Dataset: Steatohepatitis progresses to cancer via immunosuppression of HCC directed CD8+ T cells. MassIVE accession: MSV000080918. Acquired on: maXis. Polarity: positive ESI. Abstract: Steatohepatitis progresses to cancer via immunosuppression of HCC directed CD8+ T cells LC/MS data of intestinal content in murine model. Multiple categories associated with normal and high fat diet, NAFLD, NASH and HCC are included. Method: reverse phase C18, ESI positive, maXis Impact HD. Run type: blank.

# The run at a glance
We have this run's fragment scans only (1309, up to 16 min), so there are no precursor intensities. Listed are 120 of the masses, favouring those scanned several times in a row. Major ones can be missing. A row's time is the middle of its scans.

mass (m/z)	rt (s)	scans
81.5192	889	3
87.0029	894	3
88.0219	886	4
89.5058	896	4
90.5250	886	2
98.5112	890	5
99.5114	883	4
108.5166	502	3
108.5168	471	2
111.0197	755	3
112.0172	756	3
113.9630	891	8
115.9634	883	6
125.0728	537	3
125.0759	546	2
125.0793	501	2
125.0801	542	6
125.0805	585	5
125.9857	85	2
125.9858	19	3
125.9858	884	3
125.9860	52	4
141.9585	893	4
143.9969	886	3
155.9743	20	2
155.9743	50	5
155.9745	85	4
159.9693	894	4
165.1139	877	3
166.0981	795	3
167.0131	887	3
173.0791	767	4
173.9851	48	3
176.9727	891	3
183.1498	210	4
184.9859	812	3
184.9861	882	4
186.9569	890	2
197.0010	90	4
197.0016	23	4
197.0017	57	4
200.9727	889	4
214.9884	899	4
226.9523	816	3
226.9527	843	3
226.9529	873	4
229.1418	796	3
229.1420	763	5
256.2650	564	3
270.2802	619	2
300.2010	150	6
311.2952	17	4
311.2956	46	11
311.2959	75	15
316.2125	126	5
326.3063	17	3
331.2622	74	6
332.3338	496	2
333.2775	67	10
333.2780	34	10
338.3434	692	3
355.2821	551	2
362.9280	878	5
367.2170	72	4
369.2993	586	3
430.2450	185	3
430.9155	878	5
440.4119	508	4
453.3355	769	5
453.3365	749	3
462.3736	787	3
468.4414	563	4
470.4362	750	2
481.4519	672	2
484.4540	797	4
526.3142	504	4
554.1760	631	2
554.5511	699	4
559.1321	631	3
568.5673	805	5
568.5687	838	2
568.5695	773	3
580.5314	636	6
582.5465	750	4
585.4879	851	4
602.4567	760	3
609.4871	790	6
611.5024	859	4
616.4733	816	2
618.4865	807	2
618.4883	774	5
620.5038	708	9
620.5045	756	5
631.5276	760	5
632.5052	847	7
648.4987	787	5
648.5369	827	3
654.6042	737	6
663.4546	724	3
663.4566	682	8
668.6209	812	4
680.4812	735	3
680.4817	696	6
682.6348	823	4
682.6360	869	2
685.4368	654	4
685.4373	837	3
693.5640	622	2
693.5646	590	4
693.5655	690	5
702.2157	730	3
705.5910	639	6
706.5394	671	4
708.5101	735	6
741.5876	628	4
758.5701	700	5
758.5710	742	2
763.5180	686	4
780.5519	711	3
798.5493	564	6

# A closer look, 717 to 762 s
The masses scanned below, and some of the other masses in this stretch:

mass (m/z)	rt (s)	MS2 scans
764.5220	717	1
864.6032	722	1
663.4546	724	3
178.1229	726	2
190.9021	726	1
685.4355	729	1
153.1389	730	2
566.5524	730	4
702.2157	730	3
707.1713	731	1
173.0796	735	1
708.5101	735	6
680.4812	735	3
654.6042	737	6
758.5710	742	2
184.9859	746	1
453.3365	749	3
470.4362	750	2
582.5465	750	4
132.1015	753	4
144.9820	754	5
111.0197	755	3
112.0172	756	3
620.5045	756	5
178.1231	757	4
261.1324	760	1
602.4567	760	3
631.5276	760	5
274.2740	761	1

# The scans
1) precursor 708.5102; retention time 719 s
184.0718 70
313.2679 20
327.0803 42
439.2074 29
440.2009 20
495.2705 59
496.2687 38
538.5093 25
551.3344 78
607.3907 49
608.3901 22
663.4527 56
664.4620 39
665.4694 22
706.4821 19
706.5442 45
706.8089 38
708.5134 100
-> Losses from the precursor: C2H7N to 663.4527. Candidate ion formulas, none certain: C37H75NO9P+ 0.08. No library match.

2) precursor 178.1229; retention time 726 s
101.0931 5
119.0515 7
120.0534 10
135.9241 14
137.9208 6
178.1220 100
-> Ion formula probably C11H16NO+. A better scan would help confirm this.

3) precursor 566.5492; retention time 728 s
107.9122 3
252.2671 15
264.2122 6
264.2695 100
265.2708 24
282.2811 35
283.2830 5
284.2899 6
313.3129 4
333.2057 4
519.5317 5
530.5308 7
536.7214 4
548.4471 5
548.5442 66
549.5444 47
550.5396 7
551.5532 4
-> Level 3: Cer 18:1;O2/18:0 | C36H71NO3 | [M+H]+.
Fragment ions:
- 252.2671: C17H34N+
- 264.2695: C18H34N+
- 282.2811: C18H36NO+
- 530.5308: C36H68NO+ (loss of 2 H2O)
- 548.5442: C36H70NO2+ (loss of H2O)

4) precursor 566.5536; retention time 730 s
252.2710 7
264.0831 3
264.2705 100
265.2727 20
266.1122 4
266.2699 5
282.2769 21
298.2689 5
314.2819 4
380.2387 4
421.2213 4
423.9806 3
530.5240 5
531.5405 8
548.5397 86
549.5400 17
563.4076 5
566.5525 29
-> ceramide; Cer 18:1;O2/18:0; C36H71NO3; [M+H]+.
Fragment ions:
- 252.2710: C17H34N+
- 264.2705: C18H34N+
- 282.2769: C18H36NO+
- 530.5240: C36H68NO+ (loss of 2 H2O)
- 548.5397: C36H70NO2+ (loss of H2O)
- 566.5525: C36H72NO3+ (precursor)

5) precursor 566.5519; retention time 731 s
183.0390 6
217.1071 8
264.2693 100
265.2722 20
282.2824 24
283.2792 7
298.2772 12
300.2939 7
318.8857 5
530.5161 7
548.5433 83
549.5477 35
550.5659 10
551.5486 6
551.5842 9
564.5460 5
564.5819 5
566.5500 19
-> Cer 18:1;O2/18:0, C36H71NO3, [M+H]+; ceramide by its class-specific fragments.
Fragment ions:
- 264.2693: C18H34N+
- 298.2772: C18H36NO2+
- 548.5433: C36H70NO2+ (loss of H2O)
- 566.5500: C36H72NO3+ (precursor)

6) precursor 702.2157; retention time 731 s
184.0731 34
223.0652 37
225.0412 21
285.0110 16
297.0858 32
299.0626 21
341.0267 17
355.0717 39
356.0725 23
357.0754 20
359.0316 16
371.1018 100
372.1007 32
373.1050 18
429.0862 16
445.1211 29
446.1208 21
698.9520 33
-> Likely siloxane background ion. A better scan would help confirm this. Confidence 0.93.

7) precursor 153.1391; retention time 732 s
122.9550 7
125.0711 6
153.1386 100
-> The ion is C9H17N2+. A better scan would help confirm this.

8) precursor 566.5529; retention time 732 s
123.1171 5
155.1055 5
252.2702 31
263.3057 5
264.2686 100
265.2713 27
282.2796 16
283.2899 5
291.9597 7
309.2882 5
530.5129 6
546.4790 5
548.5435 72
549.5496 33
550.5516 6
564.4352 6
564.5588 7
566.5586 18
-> Level 3: Cer 18:1;O2/18:0 | C36H71NO3 | [M+H]+.
Fragment ions:
- 123.1171: C9H15+
- 155.1055: C9H15O2+
- 252.2702: C17H34N+
- 264.2686: C18H34N+
- 282.2796: C18H36NO+
- 548.5435: C36H70NO2+ (loss of H2O)

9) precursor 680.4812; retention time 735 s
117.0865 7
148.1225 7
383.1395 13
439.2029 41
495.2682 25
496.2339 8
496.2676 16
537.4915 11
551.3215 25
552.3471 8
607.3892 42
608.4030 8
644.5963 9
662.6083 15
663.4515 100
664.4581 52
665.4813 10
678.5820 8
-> [M+NH4]+ of C42H63O4P; probably Tris(2,4-di-tert-butylphenyl)phosphate, CC(C)(C)c1ccc(OP(=O)(Oc2ccc(C(C)(C)C)cc2C(C)(C)C)Oc2ccc(C(C)(C)C)cc2C(C)(C)C)c(C(C)(C)C)c1 or a near isomer. Confidence 0.76.
Structure candidates for C42H63O4P [M+NH4]+, most likely first:
- Tris(2,4-di-tert-butylphenyl)phosphate, CC(C)(C)c1ccc(OP(=O)(Oc2ccc(C(C)(C)C)cc2C(C)(C)C)Oc2ccc(C(C)(C)C)cc2C(C)(C)C)c(C(C)(C)C)c1 (30%)
- something else (70%)
Fragment ions:
- 383.1395: C22H24O4P+
- 439.2029: C26H32O4P+
- 495.2682: C30H40O4P+ (loss of C12H27N)
- 607.3892: C38H56O4P+ (loss of C4H11N)
- 663.4515: C42H64O4P+ (loss of NH3)

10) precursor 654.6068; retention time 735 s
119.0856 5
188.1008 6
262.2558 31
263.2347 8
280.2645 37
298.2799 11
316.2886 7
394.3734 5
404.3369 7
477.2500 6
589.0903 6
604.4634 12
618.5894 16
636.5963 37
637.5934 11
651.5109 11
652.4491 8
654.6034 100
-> Ion formula probably C40H80NO5+.

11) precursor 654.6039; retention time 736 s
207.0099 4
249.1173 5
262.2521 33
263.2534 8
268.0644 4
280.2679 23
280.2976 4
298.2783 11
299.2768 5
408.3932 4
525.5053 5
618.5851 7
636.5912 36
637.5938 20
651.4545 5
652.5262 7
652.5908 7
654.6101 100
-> Tentatively the lipid Cer 40:1;O4 (C40H79NO5, [M+H]+). Confidence 0.57.
Fragment ions:
- 262.2521: C18H32N+
- 280.2976: C19H38N+
- 525.5053: C37H65O+
- 618.5851: C40H76NO3+ (loss of 2 H2O)
- 636.5912: C40H78NO4+ (loss of H2O)
- 654.6101: C40H80NO5+ (precursor)

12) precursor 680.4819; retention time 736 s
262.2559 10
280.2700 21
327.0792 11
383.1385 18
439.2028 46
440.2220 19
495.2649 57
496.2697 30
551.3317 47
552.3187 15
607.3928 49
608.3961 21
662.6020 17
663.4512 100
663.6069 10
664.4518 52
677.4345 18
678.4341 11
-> Ion formula probably C42H67NO4P+. Confidence 0.57. Class: Organic phosphoric acids and derivatives.
Fragment ions:
- 383.1385: C22H24O4P+
- 439.2028: C26H32O4P+
- 495.2649: C30H40O4P+ (loss of C12H27N)
- 551.3317: C34H48O4P+ (loss of C8H19N)
- 552.3187: C33H47NO4P+ (loss of C9H20)
- 607.3928: C38H56O4P+ (loss of C4H11N)
- 663.4512: C42H64O4P+ (loss of NH3)
- 664.4518: C41H63NO4P+ (loss of CH4)

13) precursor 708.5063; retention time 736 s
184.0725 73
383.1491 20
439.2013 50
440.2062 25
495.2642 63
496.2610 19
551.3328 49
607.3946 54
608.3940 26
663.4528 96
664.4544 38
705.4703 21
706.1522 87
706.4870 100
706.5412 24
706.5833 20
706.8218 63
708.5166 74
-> Losses from the precursor: C2H7N to 663.4528. No confident formula. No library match.

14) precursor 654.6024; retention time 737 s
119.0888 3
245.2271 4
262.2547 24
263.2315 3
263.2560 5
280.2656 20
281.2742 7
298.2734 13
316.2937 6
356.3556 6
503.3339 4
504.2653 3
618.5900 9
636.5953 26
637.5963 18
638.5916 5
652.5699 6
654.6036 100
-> C40H80NO5+; most likely C40H79NO5 as [M+H]+. No structure assigned. Confidence 0.90.
Fragment ions:
- 245.2271: C18H29+
- 262.2547: C18H32N+
- 280.2656: C18H34NO+
- 298.2734: C18H36NO2+
- 356.3556: C22H46NO2+
- 636.5953: C40H78NO4+ (loss of H2O)
- 654.6036: C40H80NO5+ (precursor)

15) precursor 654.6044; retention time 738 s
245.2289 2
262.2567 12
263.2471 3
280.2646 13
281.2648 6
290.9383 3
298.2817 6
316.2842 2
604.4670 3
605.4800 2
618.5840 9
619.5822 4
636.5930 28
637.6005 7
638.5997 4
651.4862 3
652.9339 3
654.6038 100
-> Tentatively the lipid Cer 40:1;O4 (C40H79NO5, [M+H]+). Confidence 0.57.
Fragment ions:
- 245.2289: C18H29+
- 280.2646: C18H34NO+
- 316.2842: C18H38NO3+
- 618.5840: C40H76NO3+ (loss of 2 H2O)
- 636.5930: C40H78NO4+ (loss of H2O)
- 654.6038: C40H80NO5+ (precursor)

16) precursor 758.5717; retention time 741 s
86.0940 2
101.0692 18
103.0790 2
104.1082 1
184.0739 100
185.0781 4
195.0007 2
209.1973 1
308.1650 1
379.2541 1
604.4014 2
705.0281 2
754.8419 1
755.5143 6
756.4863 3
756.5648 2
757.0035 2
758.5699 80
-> [M+H]+ of PC 34:2, C42H80NO8P (rule-based lipid annotation). Sum composition; the individual chains are not resolved.

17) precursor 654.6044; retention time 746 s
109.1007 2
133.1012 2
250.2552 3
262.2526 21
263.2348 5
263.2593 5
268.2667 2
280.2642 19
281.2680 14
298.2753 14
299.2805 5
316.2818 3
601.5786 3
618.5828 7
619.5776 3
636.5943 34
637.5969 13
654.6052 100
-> C40H80NO5+; most likely C40H79NO5 as [M+H]+. No structure assigned. Confidence 0.96.
Fragment ions:
- 109.1007: C8H13+
- 133.1012: C10H13+
- 250.2552: C17H32N+
- 262.2526: C18H32N+
- 263.2348: C18H31O+
- 280.2642: C18H34NO+
- 298.2753: C18H36NO2+
- 316.2818: C18H38NO3+
- 601.5786: C37H77O5+ (loss of C3H3N)
- 618.5828: C40H76NO3+ (loss of 2 H2O)
- 636.5943: C40H78NO4+ (loss of H2O)
- 654.6052: C40H80NO5+ (precursor)

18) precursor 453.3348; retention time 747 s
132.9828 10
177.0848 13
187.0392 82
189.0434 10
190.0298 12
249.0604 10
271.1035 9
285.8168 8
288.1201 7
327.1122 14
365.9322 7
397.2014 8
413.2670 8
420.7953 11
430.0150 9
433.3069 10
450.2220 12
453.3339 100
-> Ion formula probably C30H45O3+. A better scan would help confirm this.

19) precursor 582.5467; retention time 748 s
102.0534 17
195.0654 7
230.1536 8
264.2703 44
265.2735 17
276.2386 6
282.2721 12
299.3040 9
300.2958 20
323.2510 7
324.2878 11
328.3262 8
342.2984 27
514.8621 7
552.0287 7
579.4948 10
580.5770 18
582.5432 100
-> Ion formula probably C36H72NO4+.

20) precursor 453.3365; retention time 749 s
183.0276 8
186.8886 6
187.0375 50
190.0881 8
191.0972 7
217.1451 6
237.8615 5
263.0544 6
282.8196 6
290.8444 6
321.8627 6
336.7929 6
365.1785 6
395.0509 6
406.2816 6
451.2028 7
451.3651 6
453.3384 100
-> Ion formula probably C30H45O3+. A better scan would help confirm this.

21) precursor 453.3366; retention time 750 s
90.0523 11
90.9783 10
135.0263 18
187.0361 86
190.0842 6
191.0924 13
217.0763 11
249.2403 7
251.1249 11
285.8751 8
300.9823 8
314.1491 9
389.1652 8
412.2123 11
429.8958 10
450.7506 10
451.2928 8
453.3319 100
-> Ion formula probably C30H45O3+. A better scan would help confirm this. Much of the strong signal is not assigned to this ion.

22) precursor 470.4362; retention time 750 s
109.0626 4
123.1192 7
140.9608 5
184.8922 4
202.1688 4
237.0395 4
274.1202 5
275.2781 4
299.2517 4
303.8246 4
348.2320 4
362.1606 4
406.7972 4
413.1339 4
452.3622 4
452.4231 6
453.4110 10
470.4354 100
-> Losses from the precursor: NH3 to 453.4110, H2O to 452.4231. No confident formula. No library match.

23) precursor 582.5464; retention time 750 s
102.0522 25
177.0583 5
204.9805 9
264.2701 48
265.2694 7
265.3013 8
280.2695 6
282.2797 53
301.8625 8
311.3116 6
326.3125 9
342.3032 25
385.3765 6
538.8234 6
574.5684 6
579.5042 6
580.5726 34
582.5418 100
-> Tentatively the lipid Cer 36:1;O3 (C36H71NO4, [M+H]+).

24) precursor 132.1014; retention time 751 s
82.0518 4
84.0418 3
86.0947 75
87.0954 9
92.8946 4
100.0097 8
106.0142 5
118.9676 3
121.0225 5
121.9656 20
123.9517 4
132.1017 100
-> C6H14NO2+; most likely C6H13NO2 as [M+H]+. No structure assigned. Confidence 0.95. Class: Carboxylic acids and derivatives.
Structure candidates for C6H13NO2 [M+H]+, most likely first:
- Leucine, CC(C)CC(N)C(=O)O (26%)
- Isoleucine, CCC(C)C(N)C(=O)O (4%)
- something else (70%)
Fragment ions:
- 86.0947: C5H12N+ (loss of CH2O2)
- 132.1017: C6H14NO2+ (precursor)

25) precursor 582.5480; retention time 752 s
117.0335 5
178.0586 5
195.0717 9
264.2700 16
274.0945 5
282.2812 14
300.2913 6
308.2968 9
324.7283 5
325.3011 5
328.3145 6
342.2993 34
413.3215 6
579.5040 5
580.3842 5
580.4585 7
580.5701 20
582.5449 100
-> Tentatively the lipid Cer 36:1;O3 (C36H71NO4, [M+H]+).

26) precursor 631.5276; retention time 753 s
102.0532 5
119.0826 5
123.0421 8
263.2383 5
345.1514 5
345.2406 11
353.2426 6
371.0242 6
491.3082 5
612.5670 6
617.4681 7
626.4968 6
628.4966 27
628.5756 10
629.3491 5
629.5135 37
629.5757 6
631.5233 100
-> Fragments with one fitting formula: 102.0532 C4H8NO2+. No confident formula. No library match.

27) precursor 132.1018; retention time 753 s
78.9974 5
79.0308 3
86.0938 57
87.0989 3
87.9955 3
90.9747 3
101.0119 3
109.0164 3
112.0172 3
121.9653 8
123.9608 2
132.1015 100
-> The ion is C6H14NO2+. A better scan would help confirm this.

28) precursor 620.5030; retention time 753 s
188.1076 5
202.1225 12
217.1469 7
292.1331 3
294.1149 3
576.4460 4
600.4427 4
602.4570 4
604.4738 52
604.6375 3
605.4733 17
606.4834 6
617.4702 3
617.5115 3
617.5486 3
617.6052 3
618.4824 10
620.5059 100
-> Ion formula probably C36H71KNO4+. This ion alone may not settle the call. Confidence 0.72.
Fragment ions:
- 604.4738: C35H67KNO4+ (loss of CH4)
- 606.4834: C35H69KNO4+ (loss of CH2)
- 620.5059: C36H71KNO4+ (precursor)

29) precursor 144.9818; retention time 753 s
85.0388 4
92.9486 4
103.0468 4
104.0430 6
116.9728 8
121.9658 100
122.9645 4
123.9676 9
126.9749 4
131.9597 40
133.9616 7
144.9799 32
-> Likely inorganic or metal-containing ion. Confidence 0.80.

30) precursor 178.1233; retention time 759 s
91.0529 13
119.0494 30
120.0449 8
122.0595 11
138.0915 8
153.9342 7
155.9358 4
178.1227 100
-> C11H16NO+; most likely C11H15NO as [M+H]+. No structure assigned. Confidence 0.95.
Fragment ions:
- 91.0529: C7H7+ (loss of C4H9NO)
- 119.0494: C8H7O+ (loss of C3H9N)
- 120.0449: C7H6NO+ (loss of C4H10)
- 122.0595: C7H8NO+ (loss of C4H8)
- 138.0915: C8H12NO+ (loss of C3H4)
- 178.1227: C11H16NO+ (precursor)

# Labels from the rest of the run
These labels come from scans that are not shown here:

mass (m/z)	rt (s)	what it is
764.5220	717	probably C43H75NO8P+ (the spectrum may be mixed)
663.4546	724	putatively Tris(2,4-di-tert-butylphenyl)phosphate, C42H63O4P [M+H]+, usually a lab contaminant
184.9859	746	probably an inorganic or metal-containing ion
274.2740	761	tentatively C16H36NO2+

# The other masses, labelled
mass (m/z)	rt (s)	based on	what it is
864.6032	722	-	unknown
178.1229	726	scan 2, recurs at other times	tentatively C11H16NO+ (perhaps background, or a peak's tail)
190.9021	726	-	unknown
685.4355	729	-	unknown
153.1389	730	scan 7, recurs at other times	probably C9H17N2+ (perhaps background, or a peak's tail)
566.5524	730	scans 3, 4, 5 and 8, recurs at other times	Cer 18:1;O2/18:0, C36H71NO3 [M+H]+ (perhaps background, or a peak's tail)
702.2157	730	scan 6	probably a siloxane background ion
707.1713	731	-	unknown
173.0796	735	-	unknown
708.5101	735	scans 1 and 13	unknown
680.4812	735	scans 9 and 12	likely Tris(2,4-di-tert-butylphenyl)phosphate or an isomer, C42H63O4P [M+NH4]+, usually a lab contaminant
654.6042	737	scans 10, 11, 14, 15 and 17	tentatively Cer 40:1;O4, C40H79NO5 [M+H]+
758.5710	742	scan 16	PC 34:2, C42H80NO8P [M+H]+
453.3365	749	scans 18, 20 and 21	tentatively C30H45O3+
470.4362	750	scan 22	unknown
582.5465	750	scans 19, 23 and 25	tentatively Cer 36:1;O3, C36H71NO4 [M+H]+
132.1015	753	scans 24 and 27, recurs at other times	probably C6H13NO2 [M+H]+ (perhaps background, or a peak's tail)
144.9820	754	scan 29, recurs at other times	probably an inorganic or metal-containing ion (perhaps background, or a peak's tail)
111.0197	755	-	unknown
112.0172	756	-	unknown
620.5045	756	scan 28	tentatively C36H71KNO4+
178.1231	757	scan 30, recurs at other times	probably C11H15NO [M+H]+ (perhaps background, or a peak's tail)
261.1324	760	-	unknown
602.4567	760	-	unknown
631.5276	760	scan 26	unknown